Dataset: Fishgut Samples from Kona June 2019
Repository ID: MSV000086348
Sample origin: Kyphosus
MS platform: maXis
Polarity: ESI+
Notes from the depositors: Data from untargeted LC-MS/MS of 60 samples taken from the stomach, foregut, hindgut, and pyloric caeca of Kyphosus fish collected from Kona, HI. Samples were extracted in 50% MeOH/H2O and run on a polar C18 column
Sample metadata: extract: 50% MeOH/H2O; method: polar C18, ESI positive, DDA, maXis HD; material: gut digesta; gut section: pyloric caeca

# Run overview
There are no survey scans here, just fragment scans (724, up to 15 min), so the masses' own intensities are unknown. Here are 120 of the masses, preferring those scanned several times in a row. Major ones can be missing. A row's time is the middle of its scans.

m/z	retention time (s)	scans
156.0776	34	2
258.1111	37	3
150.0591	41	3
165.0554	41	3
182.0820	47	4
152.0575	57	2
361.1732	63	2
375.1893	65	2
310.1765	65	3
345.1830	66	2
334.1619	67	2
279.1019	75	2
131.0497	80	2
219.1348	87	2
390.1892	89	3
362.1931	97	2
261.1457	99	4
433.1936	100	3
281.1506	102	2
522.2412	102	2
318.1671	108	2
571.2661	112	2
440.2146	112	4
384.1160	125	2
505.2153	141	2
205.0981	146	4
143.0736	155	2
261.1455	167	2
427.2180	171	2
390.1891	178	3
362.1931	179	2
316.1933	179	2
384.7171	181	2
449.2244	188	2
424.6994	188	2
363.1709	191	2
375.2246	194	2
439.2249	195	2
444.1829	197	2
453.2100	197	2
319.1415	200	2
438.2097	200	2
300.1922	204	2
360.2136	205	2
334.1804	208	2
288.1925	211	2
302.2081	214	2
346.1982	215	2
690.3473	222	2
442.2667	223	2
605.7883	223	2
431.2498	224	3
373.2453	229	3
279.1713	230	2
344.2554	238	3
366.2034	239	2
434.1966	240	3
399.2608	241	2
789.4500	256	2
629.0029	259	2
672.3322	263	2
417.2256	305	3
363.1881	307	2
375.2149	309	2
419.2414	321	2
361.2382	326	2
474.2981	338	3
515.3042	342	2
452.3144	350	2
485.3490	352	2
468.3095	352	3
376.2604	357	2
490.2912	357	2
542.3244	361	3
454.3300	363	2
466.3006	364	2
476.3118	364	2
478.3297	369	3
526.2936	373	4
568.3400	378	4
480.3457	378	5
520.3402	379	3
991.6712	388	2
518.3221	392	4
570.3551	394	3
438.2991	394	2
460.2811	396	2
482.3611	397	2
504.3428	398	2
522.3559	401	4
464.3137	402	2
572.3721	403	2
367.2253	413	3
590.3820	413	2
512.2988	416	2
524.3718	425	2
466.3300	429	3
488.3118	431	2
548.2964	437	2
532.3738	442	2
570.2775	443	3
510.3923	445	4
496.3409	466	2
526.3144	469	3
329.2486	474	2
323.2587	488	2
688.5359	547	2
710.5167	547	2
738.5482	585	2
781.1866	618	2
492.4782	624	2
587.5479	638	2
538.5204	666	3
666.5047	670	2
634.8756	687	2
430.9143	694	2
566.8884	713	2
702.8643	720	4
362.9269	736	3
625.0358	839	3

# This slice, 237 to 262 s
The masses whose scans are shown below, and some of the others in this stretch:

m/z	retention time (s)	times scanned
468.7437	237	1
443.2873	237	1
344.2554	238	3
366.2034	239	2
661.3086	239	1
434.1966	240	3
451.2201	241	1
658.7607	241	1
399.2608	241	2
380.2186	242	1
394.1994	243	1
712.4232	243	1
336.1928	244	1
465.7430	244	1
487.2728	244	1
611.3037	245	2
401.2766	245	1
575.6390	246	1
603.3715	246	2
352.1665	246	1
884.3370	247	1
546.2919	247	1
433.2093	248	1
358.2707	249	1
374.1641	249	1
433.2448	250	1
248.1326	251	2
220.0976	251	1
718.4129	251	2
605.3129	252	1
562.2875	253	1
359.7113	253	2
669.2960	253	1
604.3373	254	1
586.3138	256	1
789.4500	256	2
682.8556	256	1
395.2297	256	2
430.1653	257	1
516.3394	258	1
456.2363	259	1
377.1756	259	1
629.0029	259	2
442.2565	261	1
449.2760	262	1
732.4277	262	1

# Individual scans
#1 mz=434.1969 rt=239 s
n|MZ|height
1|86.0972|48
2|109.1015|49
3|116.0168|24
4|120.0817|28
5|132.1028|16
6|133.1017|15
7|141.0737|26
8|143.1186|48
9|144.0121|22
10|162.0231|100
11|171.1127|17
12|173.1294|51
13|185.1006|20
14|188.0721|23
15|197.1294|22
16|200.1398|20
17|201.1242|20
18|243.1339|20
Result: Ion C18H32N3O7S+, likely [M+H]+ of C18H31N3O7S; structure open. This scan alone may not settle the call. Estimated probability 0.88.
Candidates for C18H31N3O7S [M+H]+, with the chance of each: 29% CCCCCC(CC=O)SCC(NC(=O)CCC(N)C(=O)O)C(=O)NCC(=O)O; 71% none of these
Peak formulas, by exact mass: 243.1339 C11H19N2O4+; 201.1242 C9H17N2O3+; 200.1398 C9H18N3O2+; 197.1294 C10H17N2O2+; 188.0721 C11H10NO2+; 185.1006 C10H17OS+; 173.1294 C8H17N2O2+; 171.1127 C8H15N2O2+; 162.0231 C5H8NO3S+; 144.0121 C5H6NO2S+; 143.1186 C7H15N2O+; 141.0737 C8H13S+; 133.1017 C10H13+; 132.1028 C6H14NO2+; 116.0168 C4H6NOS+; 109.1015 C8H13+; 86.0972 C5H12N+

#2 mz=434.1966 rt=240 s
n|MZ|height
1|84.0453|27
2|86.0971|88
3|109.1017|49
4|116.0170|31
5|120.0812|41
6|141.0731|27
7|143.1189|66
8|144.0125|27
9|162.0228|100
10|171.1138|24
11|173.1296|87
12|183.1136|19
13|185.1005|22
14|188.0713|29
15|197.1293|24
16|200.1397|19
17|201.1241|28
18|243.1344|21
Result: Ion C18H32N3O7S+, likely [M+H]+ of C18H31N3O7S; structure open. Estimated probability 0.88. Class: Carboxylic acids and derivatives. This scan alone may not settle the call.
Candidates for C18H31N3O7S [M+H]+, with the chance of each: 29% CCCCCC(CC=O)SCC(NC(=O)CCC(N)C(=O)O)C(=O)NCC(=O)O; 71% none of these
Peak formulas, by exact mass: 243.1344 C11H19N2O4+; 201.1241 C9H17N2O3+; 200.1397 C9H18N3O2+; 197.1293 C10H17N2O2+; 188.0713 C11H10NO2+; 185.1005 C10H17OS+; 183.1136 C9H15N2O2+; 173.1296 C8H17N2O2+; 171.1138 C8H15N2O2+; 162.0228 C5H8NO3S+; 144.0125 C5H6NO2S+; 143.1189 C7H15N2O+; 141.0731 C8H13S+; 116.0170 C4H6NOS+; 109.1017 C8H13+; 86.0971 C5H12N+; 84.0453 C4H6NO+

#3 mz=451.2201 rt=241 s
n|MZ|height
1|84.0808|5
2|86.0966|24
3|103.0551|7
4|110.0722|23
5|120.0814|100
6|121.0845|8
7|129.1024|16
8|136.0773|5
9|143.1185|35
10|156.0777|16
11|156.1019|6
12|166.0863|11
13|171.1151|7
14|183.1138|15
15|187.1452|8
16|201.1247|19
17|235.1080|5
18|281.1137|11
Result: Ion C21H31N4O7+, likely [M+H]+ of C21H30N4O7; structure open. Estimated probability 0.77.
Peak formulas, by exact mass: 281.1137 C13H17N2O5+; 235.1080 C12H15N2O3+; 201.1247 C9H17N2O3+; 187.1452 C9H19N2O2+; 183.1138 C9H15N2O2+; 171.1151 C8H15N2O2+; 166.0863 C9H12NO2+; 156.1019 C8H14NO2+; 156.0777 C6H10N3O2+; 143.1185 C7H15N2O+; 136.0773 C8H10NO+; 110.0722 C5H8N3+; 103.0551 C8H7+; 86.0966 C5H12N+; 84.0808 C5H10N+

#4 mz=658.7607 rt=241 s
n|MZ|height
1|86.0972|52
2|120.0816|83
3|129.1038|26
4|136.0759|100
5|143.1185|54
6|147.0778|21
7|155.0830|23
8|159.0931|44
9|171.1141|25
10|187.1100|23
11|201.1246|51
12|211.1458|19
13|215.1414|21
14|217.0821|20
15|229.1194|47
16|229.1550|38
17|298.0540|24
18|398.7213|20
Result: Low-mass fragments fit 86.0972 C5H12N+.

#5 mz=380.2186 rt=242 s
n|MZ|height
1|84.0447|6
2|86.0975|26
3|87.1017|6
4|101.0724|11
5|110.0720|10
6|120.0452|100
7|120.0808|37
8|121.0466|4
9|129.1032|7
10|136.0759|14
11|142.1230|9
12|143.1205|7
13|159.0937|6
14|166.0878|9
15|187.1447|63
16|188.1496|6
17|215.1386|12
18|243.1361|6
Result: Best ion formula, uncertain: C19H30N3O5+. Estimated probability 0.86.
Peak formulas, by exact mass: 243.1361 C11H19N2O4+; 215.1386 C10H19N2O3+; 187.1447 C9H19N2O2+; 166.0878 C9H12NO2+; 159.0937 C10H11N2+; 142.1230 C8H16NO+; 136.0759 C8H10NO+; 120.0452 C7H6NO+; 110.0720 C5H8N3+; 101.0724 C4H9N2O+; 86.0975 C5H12N+; 84.0447 C4H6NO+

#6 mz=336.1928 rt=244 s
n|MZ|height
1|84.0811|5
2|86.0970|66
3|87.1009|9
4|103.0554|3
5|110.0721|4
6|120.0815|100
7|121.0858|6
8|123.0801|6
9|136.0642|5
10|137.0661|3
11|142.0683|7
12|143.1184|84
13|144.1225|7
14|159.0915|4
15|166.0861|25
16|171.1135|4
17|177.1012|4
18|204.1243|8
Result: Ion C17H26N3O4+, likely [M+H]+ of C17H25N3O4; structure open. Estimated probability 0.96.
Candidates for C17H25N3O4 [M+H]+, with the chance of each: 22% Gly-Ile-Phe, CCC(C)C(NC(=O)CN)C(=O)NC(Cc1ccccc1)C(=O)O; 19% Gly-Leu-Phe, CC(C)CC(NC(=O)CN)C(=O)NC(Cc1ccccc1)C(=O)O; 59% none of these
Peak formulas, by exact mass: 204.1243 C9H18NO4+; 166.0861 C9H12NO2+; 159.0915 C10H11N2+; 143.1184 C7H15N2O+; 86.0970 C5H12N+; 84.0811 C5H10N+

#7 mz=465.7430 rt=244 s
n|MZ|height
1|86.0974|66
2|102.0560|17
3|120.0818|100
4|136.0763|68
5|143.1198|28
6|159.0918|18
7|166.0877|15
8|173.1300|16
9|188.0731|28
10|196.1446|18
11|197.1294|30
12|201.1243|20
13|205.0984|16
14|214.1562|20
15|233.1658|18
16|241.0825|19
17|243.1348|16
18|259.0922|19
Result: Low-mass fragments fit 143.1198 C7H15N2O+, 102.0560 C4H8NO2+, 86.0974 C5H12N+.

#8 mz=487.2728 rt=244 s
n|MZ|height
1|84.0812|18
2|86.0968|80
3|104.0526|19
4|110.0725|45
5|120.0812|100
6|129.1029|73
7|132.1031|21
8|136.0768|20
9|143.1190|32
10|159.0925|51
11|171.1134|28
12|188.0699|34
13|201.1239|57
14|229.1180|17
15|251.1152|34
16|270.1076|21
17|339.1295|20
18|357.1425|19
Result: Low-mass fragments fit 86.0968 C5H12N+, 84.0812 C5H10N+.

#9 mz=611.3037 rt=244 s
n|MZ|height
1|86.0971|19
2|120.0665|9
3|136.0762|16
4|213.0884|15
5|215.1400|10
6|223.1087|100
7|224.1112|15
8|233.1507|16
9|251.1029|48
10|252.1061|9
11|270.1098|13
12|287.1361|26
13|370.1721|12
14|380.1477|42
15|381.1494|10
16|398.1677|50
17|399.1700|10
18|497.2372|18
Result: Low-mass fragments fit 86.0971 C5H12N+.

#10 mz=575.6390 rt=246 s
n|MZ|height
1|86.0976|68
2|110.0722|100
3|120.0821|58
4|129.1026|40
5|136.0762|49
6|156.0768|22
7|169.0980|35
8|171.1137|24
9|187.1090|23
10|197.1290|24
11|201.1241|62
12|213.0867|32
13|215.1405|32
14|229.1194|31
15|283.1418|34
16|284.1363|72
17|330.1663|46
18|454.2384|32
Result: Low-mass fragments fit 86.0976 C5H12N+.

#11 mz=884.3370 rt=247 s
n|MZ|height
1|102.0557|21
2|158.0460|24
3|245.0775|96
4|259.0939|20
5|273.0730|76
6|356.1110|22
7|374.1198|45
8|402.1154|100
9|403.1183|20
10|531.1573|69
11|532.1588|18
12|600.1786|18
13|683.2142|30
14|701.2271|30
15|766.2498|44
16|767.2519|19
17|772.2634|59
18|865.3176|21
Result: Low-mass fragments fit 102.0557 C4H8NO2+.

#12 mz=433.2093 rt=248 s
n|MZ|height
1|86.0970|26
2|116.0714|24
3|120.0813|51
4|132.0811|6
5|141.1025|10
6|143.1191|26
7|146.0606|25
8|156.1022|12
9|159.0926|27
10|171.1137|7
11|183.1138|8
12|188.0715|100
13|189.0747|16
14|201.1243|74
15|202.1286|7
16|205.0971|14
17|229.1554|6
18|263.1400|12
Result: Ion C21H29N4O6+, likely [M+H]+ of C21H28N4O6; structure open. Estimated probability 0.86.
Candidates for C21H28N4O6 [M+H]+, with the chance of each: 21% CC(C)CC(NC(=O)C(N)CC(=O)O)C(=O)NC(Cc1c[nH]c2ccccc12)C(=O)O; 9% CCC(C)C(NC(=O)C(N)CC(=O)O)C(=O)NC(Cc1c[nH]c2ccccc12)C(=O)O; 70% none of these
Peak formulas, by exact mass: 263.1400 C14H19N2O3+; 229.1554 C11H21N2O3+; 205.0971 C11H13N2O2+; 201.1243 C9H17N2O3+; 188.0715 C11H10NO2+; 183.1138 C9H15N2O2+; 171.1137 C8H15N2O2+; 159.0926 C10H11N2+; 156.1022 C8H14NO2+; 146.0606 C9H8NO+; 143.1191 C7H15N2O+; 141.1025 C7H13N2O+; 132.0811 C9H10N+; 116.0714 C5H10NO2+; 86.0970 C5H12N+

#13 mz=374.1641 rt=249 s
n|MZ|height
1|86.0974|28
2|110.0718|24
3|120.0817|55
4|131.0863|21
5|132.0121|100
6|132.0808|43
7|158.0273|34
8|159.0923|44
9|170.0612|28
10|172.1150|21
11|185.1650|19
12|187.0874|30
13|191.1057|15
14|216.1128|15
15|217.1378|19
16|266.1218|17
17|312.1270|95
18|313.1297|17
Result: Low-mass fragments fit 159.0923 C10H11N2+, 131.0863 C10H11+, 86.0974 C5H12N+.

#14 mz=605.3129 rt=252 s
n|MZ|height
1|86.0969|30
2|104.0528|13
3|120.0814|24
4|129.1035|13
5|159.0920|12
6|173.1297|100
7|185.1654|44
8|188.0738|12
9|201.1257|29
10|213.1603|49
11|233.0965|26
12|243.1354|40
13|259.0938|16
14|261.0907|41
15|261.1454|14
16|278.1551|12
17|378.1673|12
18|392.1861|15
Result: Low-mass fragments fit 86.0969 C5H12N+.

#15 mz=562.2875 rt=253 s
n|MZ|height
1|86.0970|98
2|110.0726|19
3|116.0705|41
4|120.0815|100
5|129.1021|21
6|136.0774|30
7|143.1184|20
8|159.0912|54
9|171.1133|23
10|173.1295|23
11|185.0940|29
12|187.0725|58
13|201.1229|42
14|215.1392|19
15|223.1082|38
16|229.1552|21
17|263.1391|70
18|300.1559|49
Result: Low-mass fragments fit 136.0774 C8H10NO+, 116.0705 C5H10NO2+, 86.0970 C5H12N+.

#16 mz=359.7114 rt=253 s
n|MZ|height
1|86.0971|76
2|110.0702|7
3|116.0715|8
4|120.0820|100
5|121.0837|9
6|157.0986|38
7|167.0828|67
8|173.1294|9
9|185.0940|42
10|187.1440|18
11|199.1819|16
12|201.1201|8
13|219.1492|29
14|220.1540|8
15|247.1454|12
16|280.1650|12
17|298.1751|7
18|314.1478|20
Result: Low-mass fragments fit 116.0715 C5H10NO2+, 86.0971 C5H12N+.

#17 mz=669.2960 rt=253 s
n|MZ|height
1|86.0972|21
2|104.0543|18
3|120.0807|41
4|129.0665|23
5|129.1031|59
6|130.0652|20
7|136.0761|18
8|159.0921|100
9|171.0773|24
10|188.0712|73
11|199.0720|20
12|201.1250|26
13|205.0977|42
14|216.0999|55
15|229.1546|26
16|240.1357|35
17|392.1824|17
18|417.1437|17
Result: Low-mass fragments fit 86.0972 C5H12N+.

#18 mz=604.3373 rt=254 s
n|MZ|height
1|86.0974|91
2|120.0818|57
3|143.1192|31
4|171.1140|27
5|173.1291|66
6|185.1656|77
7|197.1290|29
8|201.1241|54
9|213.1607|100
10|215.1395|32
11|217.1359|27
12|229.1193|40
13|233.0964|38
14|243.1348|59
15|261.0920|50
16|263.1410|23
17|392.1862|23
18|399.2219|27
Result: Ion C27H50N5O8S+, likely [M+H]+ of C27H49N5O8S; structure open. Estimated probability 0.79.
Peak formulas, by exact mass: 263.1410 C14H19N2O3+; 243.1348 C11H19N2O4+; 229.1193 C10H17N2O4+; 217.1359 C13H17N2O+; 215.1395 C10H19N2O3+; 213.1607 C11H21N2O2+; 201.1241 C9H17N2O3+; 197.1290 C10H17N2O2+; 185.1656 C10H21N2O+; 173.1291 C8H17N2O2+; 171.1140 C8H15N2O2+; 143.1192 C7H15N2O+; 86.0974 C5H12N+

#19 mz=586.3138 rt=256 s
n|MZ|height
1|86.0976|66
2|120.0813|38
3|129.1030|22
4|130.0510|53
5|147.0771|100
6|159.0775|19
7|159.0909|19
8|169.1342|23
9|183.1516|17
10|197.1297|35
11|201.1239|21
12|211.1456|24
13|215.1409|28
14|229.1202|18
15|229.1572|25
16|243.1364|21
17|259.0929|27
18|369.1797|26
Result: Low-mass fragments fit 130.0510 C5H8NO3+, 86.0976 C5H12N+.

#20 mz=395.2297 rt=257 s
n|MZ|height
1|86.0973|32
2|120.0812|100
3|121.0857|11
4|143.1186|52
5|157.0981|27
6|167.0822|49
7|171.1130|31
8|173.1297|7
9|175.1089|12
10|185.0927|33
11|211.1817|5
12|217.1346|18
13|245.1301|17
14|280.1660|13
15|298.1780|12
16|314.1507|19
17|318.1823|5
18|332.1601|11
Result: Formula candidates: C19H31N4O5+, score 0.09. Low-mass fragments fit 86.0973 C5H12N+.

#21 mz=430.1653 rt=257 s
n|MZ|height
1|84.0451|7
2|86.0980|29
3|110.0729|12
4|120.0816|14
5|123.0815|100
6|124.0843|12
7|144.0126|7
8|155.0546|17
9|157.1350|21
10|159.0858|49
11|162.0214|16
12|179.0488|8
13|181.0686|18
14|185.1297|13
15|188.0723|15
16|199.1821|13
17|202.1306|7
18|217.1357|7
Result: Formula candidates: C18H28N3O7S+, score 0.14. Low-mass fragments fit 86.0980 C5H12N+, 84.0451 C4H6NO+.

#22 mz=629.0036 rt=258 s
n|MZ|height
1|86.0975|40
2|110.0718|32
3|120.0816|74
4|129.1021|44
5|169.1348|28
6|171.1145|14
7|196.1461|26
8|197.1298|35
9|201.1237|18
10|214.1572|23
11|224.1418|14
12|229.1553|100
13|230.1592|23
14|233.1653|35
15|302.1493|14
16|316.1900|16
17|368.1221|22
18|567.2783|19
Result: Low-mass fragments fit 86.0975 C5H12N+.

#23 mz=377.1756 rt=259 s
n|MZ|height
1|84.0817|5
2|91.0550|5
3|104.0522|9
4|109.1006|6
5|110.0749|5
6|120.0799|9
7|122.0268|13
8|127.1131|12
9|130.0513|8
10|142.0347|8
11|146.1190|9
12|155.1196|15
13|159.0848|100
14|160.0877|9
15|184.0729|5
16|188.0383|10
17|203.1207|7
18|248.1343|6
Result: Formula candidates: C16H29N2O6S+, score 0.12. Low-mass fragments fit 155.1196 C8H15N2O+, 130.0513 C5H8NO3+, 91.0550 C7H7+, 84.0817 C5H10N+.

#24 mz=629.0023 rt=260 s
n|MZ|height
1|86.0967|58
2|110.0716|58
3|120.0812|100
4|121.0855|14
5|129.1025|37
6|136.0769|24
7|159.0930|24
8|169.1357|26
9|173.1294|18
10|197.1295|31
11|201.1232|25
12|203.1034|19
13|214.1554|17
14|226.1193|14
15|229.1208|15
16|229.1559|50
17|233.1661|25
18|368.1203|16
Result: Low-mass fragments fit 169.1357 C9H17N2O+, 86.0967 C5H12N+.

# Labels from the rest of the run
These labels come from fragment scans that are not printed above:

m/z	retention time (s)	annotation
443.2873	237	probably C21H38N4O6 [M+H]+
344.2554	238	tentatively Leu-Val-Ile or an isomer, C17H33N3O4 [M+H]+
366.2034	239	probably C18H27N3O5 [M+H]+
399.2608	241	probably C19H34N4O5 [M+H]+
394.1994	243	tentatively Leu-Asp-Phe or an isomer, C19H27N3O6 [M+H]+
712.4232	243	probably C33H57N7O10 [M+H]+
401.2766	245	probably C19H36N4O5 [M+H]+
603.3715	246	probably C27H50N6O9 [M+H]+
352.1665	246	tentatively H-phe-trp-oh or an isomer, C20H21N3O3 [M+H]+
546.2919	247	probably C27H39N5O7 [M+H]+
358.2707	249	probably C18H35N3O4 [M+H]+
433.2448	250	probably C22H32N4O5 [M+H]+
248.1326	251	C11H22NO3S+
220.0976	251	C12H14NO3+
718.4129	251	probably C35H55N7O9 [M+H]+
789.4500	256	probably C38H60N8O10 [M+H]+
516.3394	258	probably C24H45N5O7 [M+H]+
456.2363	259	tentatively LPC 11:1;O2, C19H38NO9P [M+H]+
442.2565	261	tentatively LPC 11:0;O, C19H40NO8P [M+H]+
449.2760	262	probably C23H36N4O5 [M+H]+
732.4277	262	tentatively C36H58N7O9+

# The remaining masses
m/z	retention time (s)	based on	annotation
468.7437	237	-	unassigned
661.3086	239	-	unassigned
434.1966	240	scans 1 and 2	probably C18H31N3O7S [M+H]+
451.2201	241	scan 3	probably C21H30N4O7 [M+H]+
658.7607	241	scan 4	unassigned
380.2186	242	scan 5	tentatively C19H30N3O5+
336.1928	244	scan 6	probably C17H25N3O4 [M+H]+
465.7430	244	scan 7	unassigned
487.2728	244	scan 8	unassigned
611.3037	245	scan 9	unassigned
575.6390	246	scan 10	unassigned
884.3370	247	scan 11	unassigned
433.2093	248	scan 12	probably C21H28N4O6 [M+H]+
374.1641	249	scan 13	unassigned
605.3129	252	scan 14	unassigned
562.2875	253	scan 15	unassigned
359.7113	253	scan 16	unassigned
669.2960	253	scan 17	unassigned
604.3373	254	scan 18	probably C27H49N5O8S [M+H]+
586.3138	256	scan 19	unassigned
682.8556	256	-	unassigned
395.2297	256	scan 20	unassigned
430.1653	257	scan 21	unassigned
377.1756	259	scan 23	unassigned
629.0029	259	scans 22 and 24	unassigned